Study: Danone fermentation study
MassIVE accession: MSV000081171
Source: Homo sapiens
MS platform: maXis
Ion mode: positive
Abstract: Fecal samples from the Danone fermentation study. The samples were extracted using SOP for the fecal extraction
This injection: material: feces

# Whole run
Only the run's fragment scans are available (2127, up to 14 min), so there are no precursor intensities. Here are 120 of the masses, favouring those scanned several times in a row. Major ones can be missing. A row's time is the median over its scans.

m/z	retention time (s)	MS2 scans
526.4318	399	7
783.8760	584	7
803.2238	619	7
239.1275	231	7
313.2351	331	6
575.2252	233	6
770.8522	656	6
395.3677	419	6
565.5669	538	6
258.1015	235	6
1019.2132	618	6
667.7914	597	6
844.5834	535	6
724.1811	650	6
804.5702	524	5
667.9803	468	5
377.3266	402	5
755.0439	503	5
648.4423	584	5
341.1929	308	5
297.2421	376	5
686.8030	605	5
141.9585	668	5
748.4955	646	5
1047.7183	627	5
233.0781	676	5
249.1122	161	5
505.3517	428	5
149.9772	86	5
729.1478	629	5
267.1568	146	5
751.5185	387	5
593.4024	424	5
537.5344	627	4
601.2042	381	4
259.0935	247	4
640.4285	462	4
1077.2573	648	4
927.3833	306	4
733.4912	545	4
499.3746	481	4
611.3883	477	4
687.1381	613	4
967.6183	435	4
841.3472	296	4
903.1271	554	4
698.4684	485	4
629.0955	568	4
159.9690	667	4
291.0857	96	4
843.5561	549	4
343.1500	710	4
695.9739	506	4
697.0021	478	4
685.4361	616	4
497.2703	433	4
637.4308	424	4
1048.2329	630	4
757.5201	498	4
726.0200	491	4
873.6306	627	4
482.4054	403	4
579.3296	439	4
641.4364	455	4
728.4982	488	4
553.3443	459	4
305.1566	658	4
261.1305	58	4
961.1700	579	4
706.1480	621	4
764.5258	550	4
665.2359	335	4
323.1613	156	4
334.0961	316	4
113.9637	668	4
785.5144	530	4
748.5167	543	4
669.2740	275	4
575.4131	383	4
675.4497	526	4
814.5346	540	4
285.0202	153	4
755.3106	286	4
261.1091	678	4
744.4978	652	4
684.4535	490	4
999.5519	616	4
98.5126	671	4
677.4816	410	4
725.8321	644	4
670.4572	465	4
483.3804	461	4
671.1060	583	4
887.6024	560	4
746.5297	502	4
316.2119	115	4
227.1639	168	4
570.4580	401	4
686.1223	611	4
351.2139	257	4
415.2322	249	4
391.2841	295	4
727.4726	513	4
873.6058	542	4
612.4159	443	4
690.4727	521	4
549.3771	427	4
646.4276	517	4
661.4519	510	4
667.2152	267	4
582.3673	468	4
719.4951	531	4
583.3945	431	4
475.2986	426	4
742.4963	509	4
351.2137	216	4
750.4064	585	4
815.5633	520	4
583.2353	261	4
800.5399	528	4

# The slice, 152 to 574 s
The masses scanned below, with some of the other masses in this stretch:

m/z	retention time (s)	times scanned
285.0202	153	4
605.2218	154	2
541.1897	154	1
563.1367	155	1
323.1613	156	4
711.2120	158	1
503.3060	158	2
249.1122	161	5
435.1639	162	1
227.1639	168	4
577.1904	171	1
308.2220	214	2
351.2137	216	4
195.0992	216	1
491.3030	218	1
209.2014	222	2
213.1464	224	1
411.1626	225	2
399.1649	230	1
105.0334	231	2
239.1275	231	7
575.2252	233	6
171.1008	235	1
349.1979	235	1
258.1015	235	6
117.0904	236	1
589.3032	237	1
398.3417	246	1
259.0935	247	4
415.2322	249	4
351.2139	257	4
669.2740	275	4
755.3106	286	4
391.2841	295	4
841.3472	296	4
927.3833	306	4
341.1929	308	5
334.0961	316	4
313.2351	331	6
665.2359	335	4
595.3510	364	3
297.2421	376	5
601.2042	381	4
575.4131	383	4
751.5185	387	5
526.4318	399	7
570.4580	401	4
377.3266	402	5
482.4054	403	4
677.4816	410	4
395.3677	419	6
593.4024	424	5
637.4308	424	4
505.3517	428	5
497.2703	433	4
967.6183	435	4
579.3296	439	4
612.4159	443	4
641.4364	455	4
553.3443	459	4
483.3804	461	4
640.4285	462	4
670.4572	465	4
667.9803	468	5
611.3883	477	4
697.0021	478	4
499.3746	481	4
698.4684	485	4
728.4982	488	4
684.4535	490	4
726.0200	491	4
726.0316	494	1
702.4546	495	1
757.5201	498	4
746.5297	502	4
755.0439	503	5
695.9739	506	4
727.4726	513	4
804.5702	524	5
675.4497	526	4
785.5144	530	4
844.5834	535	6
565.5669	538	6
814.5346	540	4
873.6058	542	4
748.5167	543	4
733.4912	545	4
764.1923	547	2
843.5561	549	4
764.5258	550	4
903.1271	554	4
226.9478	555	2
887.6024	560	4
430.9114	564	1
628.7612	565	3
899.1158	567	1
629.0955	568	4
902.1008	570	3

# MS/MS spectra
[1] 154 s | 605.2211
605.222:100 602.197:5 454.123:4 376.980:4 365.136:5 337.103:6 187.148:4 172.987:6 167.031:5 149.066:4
Tentative composition C28H38NaO13+. A better scan would help confirm this.

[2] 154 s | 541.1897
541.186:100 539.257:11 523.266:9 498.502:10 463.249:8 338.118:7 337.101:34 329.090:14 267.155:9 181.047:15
Tentative composition C23H34NaO13+. This spectrum alone may not be enough to confirm it.

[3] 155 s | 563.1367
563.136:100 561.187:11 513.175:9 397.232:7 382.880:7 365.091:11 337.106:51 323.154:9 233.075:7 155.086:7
Tentative composition C24H28NaO14+. A better scan would help confirm this.

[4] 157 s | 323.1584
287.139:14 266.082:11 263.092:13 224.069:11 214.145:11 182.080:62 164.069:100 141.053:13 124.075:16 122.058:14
Tentative composition C16H23N2O5+. A better scan would help confirm this.

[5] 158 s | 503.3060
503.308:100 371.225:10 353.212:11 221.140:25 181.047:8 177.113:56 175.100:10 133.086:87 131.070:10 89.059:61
[M+H]+ of C22H46O12, probably undecaethylene glycol, OCCOCCOCCOCCOCCOCCOCCOCCOCCOCCOCCO. Confidence 0.78. Likely class: Organooxygen compounds. A better scan would help confirm this.
Candidates for C22H46O12 [M+H]+, with the chance of each: undecaethylene glycol, OCCOCCOCCOCCOCCOCCOCCOCCOCCOCCOCCO 0.78; not listed 0.22
Annotated peaks: 503.308 C22H47O12+ precursor; 177.113 C8H17O4+ (piece *CCOCCOCCOCCO); 133.086 C6H13O3+ (piece *CCOCCOCCO); 131.070 C6H11O3+; 89.059 C4H9O2+ (piece *CCOCCO)

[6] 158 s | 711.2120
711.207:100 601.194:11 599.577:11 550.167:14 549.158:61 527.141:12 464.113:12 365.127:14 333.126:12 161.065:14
Tentative composition C30H40NaO18+. Confidence 0.57.
Annotated peaks: 711.207 C30H40NaO18+ precursor; 549.158 C24H30NaO13+; 527.141 C23H27O14+; 365.127 C11H25O13+

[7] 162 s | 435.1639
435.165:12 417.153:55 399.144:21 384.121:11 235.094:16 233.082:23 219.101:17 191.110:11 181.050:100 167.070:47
Likely formula C22H26O9 ([M+H]+, ion C22H27O9+). Confidence 0.83. Likely class: Furanoid lignans.
Candidates for C22H26O9 [M+H]+, with the chance of each: Ciwujiatone, COc1cc(C(=O)C2COC(c3cc(OC)c(O)c(OC)c3)C2CO)cc(OC)c1O 0.38; not listed 0.62
Annotated peaks: 435.165 C22H27O9+ precursor; 417.153 C22H25O8+; 399.144 C22H23O7+; 384.121 C21H20O7+•; 233.082 C13H13O4+; 219.101 C13H15O3+; 167.070 C9H11O3+

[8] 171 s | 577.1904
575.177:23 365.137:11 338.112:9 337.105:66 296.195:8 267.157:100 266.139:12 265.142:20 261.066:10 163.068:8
Tentative composition C26H34NaO13+. Another ion of the same compound would help confirm this. Confidence 0.73.
Annotated peaks: 365.137 C20H22NaO5+; 337.105 C18H18NaO5+; 265.142 C15H21O4+

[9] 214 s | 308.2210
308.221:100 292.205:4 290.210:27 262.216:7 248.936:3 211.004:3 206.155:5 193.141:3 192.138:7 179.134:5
Likely formula C18H29NO3 ([M+H]+, ion C18H30NO3+).

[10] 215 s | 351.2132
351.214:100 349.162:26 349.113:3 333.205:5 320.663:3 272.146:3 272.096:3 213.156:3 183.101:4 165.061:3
Tentative composition C18H32NaO5+. A better scan would help confirm this.

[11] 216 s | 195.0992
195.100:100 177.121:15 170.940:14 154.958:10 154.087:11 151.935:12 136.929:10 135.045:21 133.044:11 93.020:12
Tentative composition C9H16NaO3+. A better scan would help confirm this.

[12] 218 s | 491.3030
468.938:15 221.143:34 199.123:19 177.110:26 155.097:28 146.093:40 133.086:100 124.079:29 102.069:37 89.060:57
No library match. Formula: undetermined. By mass alone: 133.086 C6H13O3+, 89.060 C4H9O2+.

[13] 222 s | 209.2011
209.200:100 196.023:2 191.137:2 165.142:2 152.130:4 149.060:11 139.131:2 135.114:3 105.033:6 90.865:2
Tentative composition C13H25N2+. A better scan would help confirm this.

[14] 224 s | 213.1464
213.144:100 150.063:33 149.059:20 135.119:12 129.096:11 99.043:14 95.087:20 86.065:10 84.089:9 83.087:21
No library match. Formula: undetermined.

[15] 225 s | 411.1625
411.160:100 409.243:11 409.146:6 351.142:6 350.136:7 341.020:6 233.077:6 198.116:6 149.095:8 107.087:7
Tentative composition C18H28NaO9+. A better scan would help confirm this.

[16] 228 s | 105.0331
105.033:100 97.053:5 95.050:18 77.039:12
Composition C7H5O+; not identified further. Possibly formed in the source.

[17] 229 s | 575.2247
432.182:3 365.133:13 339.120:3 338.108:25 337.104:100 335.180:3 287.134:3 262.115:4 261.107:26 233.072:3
Tentative composition C31H36NaO9+. Confidence 0.60.
Annotated peaks: 365.133 C20H22NaO5+; 337.104 C18H18NaO5+

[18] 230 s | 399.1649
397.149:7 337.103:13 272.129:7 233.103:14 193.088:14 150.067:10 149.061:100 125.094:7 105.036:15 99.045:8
Tentative composition C19H27O9+. A better scan would help confirm this.

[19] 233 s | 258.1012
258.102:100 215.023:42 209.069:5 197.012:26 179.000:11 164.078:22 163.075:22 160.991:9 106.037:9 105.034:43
Reads as calcium adduct ion (CaC10H20NO4+). Confidence 0.52.

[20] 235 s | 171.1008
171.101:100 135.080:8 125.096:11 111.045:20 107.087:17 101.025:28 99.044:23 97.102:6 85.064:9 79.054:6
Likely formula C9H14O3 ([M+H]+, ion C9H15O3+). Confidence 0.94.
Annotated peaks: 171.101 C9H15O3+ precursor; 135.080 C9H11O+; 125.096 C8H13O+; 111.045 C6H7O2+; 99.044 C5H7O2+; 97.102 C7H13+; 85.064 C5H9O+; 79.054 C6H7+

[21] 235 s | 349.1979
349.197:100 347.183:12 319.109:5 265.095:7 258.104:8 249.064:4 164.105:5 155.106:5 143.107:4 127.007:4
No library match. Formula: undetermined. By mass alone: 143.107 C8H15O2+.

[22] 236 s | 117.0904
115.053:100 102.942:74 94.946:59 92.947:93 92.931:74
Tentative composition C6H13O2+. A better scan would help confirm this. Much of the strong signal is not assigned to this ion.

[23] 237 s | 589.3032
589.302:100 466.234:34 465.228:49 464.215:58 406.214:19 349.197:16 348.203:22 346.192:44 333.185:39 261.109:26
Tentative composition C33H41N4O6+. Confidence 0.85. Likely class: Tetrapyrroles and derivatives. A better scan would help confirm this.
Annotated peaks: 589.302 C33H41N4O6+ precursor; 466.234 C26H32N3O5+; 465.228 C28H33O6+; 464.215 C26H30N3O5+; 348.203 C19H28N2O4+•; 346.192 C22H24N3O+; 333.185 C23H25O2+; 261.109 C10H17N2O6+

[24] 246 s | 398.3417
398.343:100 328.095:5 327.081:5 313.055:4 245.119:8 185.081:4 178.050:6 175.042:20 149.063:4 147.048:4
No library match. Formula: undetermined.

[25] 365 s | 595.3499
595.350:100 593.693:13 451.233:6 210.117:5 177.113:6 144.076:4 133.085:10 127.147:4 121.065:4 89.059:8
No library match. Formula: undetermined. By mass alone: 144.076 C5H10N3O2+, 127.147 C9H19+, 121.065 C8H9O+, 89.059 C4H9O2+.

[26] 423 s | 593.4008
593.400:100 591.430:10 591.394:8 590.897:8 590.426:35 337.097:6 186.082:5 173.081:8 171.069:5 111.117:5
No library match. Formula: undetermined. By mass alone: 111.117 C8H15+.

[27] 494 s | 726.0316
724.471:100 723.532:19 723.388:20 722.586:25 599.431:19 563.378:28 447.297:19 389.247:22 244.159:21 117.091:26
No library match. Formula: undetermined. By mass alone: 117.091 C6H13O2+.

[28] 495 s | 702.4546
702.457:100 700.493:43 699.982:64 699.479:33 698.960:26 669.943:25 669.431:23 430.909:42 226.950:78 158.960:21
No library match. Formula: undetermined.

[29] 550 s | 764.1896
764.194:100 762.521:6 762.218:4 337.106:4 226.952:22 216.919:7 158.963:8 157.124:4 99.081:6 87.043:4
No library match. Formula: undetermined. By mass alone: 99.081 C6H11O+, 87.043 C4H7O2+.

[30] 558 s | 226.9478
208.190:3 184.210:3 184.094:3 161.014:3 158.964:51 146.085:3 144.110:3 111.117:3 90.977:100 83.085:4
Reads as inorganic or metal-containing ion. A better scan would help confirm this. Confidence 0.74.

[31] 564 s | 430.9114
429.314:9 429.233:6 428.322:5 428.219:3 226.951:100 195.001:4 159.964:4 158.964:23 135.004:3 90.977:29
Reads as salt cluster ion. Confidence 0.80.

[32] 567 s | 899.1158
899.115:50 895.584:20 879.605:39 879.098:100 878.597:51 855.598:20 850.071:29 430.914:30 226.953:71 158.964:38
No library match. Formula: undetermined.

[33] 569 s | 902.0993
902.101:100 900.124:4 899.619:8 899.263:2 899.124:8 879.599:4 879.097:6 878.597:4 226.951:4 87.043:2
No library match. Formula: undetermined. By mass alone: 87.043 C4H7O2+.

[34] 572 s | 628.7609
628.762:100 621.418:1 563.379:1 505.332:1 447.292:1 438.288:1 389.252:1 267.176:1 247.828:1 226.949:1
Reads as inorganic or metal-containing ion. A better scan would help confirm this. Confidence 0.78.

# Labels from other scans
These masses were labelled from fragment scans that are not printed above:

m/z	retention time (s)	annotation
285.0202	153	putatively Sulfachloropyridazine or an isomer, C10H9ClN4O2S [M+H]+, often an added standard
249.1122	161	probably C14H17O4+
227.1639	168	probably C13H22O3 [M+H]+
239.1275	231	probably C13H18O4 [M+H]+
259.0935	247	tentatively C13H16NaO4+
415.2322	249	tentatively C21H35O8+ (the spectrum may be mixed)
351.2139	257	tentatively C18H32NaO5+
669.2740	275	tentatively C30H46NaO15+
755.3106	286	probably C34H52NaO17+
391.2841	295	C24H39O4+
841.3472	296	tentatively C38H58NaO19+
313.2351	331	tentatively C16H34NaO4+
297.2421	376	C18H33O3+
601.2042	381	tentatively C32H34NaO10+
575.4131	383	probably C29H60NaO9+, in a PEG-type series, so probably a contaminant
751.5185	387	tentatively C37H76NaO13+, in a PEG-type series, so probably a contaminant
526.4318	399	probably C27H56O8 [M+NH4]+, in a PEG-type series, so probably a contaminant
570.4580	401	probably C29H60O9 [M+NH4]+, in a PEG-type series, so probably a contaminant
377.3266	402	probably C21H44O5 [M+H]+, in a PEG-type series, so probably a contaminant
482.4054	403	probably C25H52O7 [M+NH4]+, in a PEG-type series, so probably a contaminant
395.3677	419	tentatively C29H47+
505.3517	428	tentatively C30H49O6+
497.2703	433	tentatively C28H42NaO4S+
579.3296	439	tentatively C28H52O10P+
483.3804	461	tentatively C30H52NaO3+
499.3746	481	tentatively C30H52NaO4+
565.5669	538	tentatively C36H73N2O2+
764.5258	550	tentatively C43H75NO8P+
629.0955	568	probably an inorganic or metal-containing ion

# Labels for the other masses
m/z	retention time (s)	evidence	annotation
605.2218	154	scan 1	tentatively C28H38NaO13+
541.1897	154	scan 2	tentatively C23H34NaO13+
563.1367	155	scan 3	tentatively C24H28NaO14+
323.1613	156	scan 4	tentatively C16H23N2O5+
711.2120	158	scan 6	tentatively C30H40NaO18+
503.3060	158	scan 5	likely undecaethylene glycol, C22H46O12 [M+H]+, usually a lab contaminant
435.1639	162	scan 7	probably C22H26O9 [M+H]+
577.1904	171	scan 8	tentatively C26H34NaO13+
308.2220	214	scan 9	probably C18H29NO3 [M+H]+
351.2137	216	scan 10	tentatively C18H32NaO5+
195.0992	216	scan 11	tentatively C9H16NaO3+
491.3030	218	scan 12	unknown
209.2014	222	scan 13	tentatively C13H25N2+
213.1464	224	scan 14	unknown
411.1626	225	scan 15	tentatively C18H28NaO9+
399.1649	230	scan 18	tentatively C19H27O9+
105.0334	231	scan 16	probably C7H5O+
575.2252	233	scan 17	tentatively C31H36NaO9+
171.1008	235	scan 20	probably C9H14O3 [M+H]+
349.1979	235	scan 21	unknown
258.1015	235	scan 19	probably a calcium adduct ion
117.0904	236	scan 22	tentatively C6H13O2+ (the spectrum may be mixed)
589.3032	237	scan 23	tentatively C33H41N4O6+
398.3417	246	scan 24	unknown
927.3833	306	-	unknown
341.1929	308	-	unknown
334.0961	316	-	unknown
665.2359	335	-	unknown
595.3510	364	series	probably an ethoxylated polymer, one of a series with steps of C2H4O
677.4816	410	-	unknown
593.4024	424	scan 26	unknown
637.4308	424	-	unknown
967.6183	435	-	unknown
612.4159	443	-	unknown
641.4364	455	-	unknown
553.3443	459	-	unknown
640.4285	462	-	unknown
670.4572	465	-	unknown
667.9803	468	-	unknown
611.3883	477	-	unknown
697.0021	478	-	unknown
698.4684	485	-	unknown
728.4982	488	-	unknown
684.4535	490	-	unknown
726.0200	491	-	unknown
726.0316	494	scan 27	unknown
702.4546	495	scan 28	unknown
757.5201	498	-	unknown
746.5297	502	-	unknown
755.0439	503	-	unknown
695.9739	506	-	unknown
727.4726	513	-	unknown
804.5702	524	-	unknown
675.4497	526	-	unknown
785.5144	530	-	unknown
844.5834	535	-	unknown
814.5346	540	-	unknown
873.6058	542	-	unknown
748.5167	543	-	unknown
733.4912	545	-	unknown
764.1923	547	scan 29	unknown
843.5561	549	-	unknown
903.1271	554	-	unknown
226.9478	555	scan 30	probably an inorganic or metal-containing ion
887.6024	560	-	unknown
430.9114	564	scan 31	probably a salt cluster ion
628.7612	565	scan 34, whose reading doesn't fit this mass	unknown
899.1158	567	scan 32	unknown
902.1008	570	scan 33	unknown